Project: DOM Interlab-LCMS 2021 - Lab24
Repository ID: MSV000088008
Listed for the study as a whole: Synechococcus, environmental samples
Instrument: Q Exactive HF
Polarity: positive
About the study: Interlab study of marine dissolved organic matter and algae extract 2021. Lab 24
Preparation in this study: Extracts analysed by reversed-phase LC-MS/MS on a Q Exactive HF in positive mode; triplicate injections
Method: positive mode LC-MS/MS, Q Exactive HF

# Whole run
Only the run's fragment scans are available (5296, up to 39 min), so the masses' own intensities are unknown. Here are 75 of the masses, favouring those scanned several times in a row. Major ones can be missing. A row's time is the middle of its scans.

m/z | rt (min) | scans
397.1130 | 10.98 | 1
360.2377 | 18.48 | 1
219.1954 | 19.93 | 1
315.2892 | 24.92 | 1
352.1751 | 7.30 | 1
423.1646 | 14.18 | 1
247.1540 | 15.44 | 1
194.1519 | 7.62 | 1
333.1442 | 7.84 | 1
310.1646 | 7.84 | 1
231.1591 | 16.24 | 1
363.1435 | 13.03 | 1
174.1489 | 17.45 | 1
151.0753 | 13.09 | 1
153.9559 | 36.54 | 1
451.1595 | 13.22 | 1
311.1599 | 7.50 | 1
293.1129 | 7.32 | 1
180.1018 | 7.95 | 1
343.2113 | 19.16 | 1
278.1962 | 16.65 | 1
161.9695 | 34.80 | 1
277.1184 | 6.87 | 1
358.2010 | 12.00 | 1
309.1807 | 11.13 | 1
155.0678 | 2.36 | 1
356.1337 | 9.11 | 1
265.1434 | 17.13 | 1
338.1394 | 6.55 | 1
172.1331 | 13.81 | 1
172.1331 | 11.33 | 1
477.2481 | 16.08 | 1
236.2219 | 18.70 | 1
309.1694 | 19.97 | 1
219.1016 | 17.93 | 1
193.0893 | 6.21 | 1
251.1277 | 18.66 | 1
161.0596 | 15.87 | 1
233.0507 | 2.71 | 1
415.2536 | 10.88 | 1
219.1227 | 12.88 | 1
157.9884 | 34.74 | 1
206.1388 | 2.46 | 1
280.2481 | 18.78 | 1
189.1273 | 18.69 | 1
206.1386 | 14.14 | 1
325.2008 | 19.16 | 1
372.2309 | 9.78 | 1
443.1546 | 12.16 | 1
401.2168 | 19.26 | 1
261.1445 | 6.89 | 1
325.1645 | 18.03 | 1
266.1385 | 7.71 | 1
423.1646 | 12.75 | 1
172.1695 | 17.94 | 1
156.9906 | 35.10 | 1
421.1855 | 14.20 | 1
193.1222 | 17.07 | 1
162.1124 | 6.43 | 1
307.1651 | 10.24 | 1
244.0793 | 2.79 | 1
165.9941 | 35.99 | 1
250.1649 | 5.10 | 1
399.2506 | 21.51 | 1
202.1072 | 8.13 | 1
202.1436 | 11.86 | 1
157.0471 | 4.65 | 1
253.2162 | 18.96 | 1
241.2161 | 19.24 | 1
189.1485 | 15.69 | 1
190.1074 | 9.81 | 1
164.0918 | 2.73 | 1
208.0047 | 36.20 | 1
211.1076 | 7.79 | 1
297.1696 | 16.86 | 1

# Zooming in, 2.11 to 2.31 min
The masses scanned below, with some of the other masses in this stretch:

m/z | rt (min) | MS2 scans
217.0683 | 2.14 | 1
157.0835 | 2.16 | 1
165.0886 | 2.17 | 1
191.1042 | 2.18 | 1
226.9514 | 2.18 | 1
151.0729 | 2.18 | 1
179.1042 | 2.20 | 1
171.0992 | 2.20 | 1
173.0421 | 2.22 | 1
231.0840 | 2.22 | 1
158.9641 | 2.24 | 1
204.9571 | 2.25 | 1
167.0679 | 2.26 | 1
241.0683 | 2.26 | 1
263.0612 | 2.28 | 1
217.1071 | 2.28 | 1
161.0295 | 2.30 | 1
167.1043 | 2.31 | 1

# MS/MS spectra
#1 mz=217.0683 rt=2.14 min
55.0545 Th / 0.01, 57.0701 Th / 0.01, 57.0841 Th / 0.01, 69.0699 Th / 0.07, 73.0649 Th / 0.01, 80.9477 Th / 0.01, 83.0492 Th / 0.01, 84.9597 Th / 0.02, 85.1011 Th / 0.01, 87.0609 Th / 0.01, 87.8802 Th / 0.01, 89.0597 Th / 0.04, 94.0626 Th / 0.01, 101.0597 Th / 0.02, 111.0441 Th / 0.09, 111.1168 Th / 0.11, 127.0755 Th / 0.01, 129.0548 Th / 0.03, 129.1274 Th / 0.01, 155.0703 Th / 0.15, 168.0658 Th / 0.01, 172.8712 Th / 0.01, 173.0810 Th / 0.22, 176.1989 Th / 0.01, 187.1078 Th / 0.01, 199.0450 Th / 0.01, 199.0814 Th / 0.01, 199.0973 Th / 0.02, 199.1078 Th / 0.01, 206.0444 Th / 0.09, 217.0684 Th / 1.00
Best ion formula, uncertain: C7H14NaO6+. The call may need more than this one scan.

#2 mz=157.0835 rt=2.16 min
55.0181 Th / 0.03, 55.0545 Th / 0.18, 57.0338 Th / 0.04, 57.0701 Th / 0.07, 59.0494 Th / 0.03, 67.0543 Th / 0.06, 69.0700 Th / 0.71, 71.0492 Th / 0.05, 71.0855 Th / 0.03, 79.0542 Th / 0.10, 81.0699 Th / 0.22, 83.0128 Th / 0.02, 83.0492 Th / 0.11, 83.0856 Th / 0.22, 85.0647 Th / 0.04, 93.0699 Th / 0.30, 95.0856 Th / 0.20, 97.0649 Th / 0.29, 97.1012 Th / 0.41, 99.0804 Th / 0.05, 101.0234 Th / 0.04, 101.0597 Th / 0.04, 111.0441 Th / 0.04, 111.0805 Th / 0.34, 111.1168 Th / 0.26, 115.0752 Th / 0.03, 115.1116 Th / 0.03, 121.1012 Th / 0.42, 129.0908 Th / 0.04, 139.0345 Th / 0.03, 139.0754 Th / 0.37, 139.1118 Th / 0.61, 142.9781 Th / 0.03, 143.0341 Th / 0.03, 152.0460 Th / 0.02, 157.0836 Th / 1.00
Ion C6H14NaO3+, likely [M+Na]+ of C6H14O3; structure open.

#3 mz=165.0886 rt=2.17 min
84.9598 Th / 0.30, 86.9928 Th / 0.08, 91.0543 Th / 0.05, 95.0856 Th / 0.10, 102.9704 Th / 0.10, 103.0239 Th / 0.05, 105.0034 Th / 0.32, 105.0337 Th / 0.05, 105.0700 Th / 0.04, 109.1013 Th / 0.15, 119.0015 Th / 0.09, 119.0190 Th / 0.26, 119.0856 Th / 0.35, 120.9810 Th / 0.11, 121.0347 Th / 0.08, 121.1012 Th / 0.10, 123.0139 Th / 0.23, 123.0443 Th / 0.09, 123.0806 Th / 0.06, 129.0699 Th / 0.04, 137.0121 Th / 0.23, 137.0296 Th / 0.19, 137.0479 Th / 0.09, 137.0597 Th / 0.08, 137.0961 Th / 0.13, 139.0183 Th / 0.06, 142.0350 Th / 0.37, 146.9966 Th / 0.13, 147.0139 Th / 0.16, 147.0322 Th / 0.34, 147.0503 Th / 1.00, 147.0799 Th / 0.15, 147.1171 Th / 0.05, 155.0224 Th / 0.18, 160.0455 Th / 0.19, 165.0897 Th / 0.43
By mass alone: 123.0806 C8H11O+, 109.1013 C8H13+, 95.0856 C7H11+, 91.0543 C7H7+. No confident formula. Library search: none.

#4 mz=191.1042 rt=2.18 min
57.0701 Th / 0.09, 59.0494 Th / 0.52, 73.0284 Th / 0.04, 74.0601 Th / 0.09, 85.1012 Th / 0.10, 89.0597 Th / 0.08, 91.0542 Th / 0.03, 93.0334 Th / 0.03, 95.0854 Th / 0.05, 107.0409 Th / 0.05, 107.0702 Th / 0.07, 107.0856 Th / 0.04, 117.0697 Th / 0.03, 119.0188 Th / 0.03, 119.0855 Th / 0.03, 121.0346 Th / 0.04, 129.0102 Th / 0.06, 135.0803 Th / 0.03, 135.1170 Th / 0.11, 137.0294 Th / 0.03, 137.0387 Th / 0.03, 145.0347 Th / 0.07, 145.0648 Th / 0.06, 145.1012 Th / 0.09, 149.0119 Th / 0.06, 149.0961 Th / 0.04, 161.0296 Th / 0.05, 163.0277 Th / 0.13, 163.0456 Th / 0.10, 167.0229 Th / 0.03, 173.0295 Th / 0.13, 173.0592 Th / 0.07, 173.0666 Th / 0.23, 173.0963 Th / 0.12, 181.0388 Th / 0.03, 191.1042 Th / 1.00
Best ion formula, uncertain: C10H16NaO2+.

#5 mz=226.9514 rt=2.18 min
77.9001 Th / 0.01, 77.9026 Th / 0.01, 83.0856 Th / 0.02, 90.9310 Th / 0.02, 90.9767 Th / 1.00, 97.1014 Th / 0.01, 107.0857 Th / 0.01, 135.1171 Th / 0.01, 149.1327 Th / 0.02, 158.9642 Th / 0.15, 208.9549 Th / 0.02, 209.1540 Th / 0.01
Reads as salt cluster ion.

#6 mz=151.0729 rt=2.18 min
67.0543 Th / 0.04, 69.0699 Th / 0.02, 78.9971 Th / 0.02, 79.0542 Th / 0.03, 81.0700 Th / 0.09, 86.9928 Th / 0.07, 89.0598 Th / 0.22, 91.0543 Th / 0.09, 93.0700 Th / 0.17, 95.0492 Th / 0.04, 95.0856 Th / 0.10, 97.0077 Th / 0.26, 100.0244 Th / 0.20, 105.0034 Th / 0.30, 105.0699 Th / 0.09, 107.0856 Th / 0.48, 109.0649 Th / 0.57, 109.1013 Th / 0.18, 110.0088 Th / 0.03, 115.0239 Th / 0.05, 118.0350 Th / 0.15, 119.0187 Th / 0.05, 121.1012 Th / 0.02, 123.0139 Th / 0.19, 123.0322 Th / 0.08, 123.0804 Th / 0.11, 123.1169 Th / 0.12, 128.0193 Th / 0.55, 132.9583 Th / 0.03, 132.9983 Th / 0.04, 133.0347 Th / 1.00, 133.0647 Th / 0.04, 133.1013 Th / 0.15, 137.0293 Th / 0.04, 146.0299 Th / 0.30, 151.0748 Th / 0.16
By mass alone: 109.0649 C7H9O+, 95.0856 C7H11+, 89.0598 C4H9O2+, 81.0700 C6H9+. No confident formula. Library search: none.

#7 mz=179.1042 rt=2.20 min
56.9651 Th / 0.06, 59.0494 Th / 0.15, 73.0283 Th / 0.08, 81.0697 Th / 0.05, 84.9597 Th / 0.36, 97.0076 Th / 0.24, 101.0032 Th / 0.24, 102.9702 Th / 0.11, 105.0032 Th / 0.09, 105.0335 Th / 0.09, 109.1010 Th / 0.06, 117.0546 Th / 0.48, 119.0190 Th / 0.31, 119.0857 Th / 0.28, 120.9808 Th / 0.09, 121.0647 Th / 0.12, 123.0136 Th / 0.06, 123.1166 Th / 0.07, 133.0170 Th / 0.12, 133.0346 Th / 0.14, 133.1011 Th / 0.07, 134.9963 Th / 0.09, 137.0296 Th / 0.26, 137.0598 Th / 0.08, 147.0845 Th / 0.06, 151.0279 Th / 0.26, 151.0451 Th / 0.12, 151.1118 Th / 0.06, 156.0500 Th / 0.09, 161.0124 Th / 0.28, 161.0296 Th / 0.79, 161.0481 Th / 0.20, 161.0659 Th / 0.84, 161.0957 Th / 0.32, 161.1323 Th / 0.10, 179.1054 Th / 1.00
Ion formula C9H16NaO2+; adduct and structure open. Another ion of the same compound would help confirm this.

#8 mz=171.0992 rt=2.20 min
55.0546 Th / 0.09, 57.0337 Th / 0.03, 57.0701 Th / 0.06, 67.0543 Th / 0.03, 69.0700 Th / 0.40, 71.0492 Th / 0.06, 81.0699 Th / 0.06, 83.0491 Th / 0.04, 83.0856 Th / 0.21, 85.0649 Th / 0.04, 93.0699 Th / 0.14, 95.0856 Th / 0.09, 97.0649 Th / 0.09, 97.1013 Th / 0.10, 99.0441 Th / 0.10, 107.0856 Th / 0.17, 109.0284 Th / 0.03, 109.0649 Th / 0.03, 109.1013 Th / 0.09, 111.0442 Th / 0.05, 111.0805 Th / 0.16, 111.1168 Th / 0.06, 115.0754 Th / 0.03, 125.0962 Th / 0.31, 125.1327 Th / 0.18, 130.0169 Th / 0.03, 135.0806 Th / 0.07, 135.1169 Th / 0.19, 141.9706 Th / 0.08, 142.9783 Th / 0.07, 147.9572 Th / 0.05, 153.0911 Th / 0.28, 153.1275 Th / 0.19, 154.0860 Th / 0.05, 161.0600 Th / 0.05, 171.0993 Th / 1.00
By mass alone: 115.0754 C6H11O2+, 111.0442 C6H7O2+, 99.0441 C5H7O2+, 97.0649 C6H9O+, 57.0701 C4H9+. No confident formula. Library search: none.

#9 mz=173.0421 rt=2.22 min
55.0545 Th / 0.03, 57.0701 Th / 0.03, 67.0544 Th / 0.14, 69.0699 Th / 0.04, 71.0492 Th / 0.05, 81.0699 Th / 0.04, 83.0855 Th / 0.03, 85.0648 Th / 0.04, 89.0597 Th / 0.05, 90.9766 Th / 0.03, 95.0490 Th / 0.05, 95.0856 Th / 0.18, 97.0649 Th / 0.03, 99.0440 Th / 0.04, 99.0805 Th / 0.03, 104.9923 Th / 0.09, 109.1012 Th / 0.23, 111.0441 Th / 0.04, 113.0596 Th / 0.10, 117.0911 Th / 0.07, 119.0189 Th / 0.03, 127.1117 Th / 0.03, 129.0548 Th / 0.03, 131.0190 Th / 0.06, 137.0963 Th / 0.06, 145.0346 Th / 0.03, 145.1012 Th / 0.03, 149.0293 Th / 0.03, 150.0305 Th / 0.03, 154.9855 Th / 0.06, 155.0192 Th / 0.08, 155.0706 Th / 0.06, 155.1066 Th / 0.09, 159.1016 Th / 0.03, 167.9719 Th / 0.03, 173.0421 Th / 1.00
By mass alone: 89.0597 C4H9O2+, 71.0492 C4H7O+. No confident formula. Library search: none.

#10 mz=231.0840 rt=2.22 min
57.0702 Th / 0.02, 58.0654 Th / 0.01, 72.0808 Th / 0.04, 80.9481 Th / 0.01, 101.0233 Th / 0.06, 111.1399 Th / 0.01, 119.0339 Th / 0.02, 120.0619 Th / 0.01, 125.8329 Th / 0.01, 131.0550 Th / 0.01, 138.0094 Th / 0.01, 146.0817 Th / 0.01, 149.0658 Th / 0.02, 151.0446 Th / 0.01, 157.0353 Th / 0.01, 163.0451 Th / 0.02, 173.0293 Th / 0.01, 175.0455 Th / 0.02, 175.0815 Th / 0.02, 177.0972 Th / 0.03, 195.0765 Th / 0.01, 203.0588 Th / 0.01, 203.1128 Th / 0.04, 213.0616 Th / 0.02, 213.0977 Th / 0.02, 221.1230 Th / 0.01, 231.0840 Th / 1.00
Best ion formula, uncertain: C8H16NaO6+. The call may need more than this one scan.

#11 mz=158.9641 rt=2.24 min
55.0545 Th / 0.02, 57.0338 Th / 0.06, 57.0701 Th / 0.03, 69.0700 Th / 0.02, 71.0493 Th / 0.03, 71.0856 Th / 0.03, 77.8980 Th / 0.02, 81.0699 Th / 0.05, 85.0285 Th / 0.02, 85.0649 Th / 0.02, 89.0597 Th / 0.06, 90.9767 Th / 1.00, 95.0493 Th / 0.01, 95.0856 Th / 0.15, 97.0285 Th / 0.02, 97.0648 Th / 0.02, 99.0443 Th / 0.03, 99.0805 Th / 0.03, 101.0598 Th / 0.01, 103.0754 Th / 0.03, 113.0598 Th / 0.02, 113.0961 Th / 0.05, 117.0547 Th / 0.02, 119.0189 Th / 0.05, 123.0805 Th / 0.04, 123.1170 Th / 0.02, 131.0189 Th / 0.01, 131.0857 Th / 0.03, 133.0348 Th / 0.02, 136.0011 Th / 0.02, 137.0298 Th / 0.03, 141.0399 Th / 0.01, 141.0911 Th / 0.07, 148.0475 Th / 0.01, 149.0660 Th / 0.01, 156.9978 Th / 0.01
No confident formula. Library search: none.

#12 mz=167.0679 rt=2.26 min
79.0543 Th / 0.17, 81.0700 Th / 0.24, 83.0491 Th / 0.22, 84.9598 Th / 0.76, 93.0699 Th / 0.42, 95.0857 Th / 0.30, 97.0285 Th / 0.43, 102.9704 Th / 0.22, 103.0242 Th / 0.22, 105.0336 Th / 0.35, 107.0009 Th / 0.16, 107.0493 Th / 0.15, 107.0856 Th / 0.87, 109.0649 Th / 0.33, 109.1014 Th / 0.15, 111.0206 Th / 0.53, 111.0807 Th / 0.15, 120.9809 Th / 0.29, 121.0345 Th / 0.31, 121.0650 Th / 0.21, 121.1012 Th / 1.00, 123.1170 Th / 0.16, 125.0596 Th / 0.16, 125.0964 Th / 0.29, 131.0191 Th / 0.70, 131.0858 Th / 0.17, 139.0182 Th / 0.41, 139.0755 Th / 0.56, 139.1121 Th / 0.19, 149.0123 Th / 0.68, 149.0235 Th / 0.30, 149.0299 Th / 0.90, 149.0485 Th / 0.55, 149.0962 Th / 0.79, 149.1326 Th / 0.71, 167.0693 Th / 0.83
By mass alone: 125.0596 C7H9O2+, 111.0807 C7H11O+, 97.0285 C5H5O2+, 95.0857 C7H11+, 83.0491 C5H7O+, 81.0700 C6H9+. No confident formula. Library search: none.

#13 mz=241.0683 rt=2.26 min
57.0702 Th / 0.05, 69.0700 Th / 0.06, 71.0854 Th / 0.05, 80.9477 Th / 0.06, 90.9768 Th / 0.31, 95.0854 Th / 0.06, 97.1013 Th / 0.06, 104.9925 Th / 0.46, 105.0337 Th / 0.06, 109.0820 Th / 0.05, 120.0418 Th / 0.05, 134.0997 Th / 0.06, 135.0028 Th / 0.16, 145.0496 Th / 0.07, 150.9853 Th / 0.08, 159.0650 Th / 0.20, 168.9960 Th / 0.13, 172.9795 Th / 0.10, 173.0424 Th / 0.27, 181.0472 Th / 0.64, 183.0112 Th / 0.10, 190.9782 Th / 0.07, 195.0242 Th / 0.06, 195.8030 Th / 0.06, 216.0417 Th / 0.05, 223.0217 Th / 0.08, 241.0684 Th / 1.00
Tentatively triacetin, CC(=O)OCC(COC(C)=O)OC(C)=O or a related isomer (C9H14O6, [M+Na]+).

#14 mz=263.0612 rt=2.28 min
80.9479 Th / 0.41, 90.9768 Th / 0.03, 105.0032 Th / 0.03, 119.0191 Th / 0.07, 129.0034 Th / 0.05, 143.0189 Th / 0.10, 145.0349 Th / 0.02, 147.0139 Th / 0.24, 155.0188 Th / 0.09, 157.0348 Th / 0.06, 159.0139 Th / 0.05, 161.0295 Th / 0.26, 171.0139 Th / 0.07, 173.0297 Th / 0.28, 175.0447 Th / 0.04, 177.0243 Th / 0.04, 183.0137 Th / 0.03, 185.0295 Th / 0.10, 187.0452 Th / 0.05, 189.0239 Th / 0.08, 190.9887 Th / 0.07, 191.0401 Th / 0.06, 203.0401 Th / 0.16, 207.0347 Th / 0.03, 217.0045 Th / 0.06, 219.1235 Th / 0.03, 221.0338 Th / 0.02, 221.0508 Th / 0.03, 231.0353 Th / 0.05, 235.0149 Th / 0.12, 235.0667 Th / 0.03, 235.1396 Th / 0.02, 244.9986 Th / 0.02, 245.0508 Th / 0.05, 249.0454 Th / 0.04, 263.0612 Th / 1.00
Mass differences fit H2O to 245.0508, CH4O to 231.0353, C2H4O2 to 203.0401. No confident formula. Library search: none.

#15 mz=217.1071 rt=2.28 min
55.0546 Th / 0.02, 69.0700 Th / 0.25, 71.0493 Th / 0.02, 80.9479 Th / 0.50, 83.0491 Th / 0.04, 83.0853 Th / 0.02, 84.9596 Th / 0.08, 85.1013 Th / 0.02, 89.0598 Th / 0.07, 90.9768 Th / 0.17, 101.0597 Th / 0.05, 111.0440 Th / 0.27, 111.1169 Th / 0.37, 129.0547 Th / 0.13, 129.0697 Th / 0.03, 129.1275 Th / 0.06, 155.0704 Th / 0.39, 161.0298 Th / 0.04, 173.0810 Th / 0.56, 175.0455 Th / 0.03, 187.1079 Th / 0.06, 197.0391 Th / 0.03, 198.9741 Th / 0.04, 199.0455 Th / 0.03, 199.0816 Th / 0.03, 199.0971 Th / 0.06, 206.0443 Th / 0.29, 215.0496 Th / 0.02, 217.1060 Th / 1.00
Ion C10H17O5+, likely [M+H]+ of C10H16O5; structure open.
Peak formulas, by exact mass:
  217.1060 C10H17O5+ precursor
  199.0971 C10H15O4+ loss of H2O
  173.0810 C8H13O4+ loss of C2H4O
  155.0704 C8H11O3+ loss of C2H6O2
  129.1275 C8H17O+ loss of C2O4
  129.0547 C6H9O3+ loss of C4H8O2
  111.1169 C8H15+ loss of C2H2O5
  111.0440 C6H7O2+ loss of C4H10O3
  101.0597 C5H9O2+ loss of C5H8O3
  89.0598 C4H9O2+ loss of C6H8O3
  85.1013 C6H13+ loss of C4H4O5
  83.0491 C5H7O+ loss of C5H10O4
  69.0700 C5H9+ loss of C5H8O5
Chance of each structure:
  47% Lactone G (AA-DEG), O=C1CCCCC(=O)OCCOCCO1 as [M+H]+
  8% bis(2-hydroxyethyl) hexanedioate, O=C(CCCCC(=O)OCCO)OCCO as [M+H-H2O]+
  45% not listed

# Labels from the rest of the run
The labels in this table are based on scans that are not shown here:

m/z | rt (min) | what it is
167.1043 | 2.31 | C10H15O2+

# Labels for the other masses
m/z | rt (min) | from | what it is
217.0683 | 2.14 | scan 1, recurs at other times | tentatively C7H14NaO6+ (perhaps background, or a peak's tail)
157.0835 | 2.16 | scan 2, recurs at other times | probably C6H14O3 [M+Na]+ (perhaps background, or a peak's tail)
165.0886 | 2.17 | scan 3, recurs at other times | unknown (perhaps background, or a peak's tail)
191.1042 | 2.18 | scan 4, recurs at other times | tentatively C10H16NaO2+ (perhaps background, or a peak's tail)
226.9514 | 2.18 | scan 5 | probably a salt cluster ion
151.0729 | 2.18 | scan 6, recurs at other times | unknown (perhaps background, or a peak's tail)
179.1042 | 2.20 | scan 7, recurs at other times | probably C9H16NaO2+ (perhaps background, or a peak's tail)
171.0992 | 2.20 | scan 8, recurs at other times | unknown (perhaps background, or a peak's tail)
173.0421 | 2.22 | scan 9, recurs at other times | unknown (perhaps background, or a peak's tail)
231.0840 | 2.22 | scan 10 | tentatively C8H16NaO6+
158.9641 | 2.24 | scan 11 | unknown
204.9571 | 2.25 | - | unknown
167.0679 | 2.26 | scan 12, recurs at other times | unknown (perhaps background, or a peak's tail)
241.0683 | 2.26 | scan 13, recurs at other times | tentatively triacetin or an isomer, C9H14O6 [M+Na]+ (perhaps background, or a peak's tail)
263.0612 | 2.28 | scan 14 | unknown
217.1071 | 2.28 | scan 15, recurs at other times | probably C10H16O5 [M+H]+ (perhaps background, or a peak's tail)
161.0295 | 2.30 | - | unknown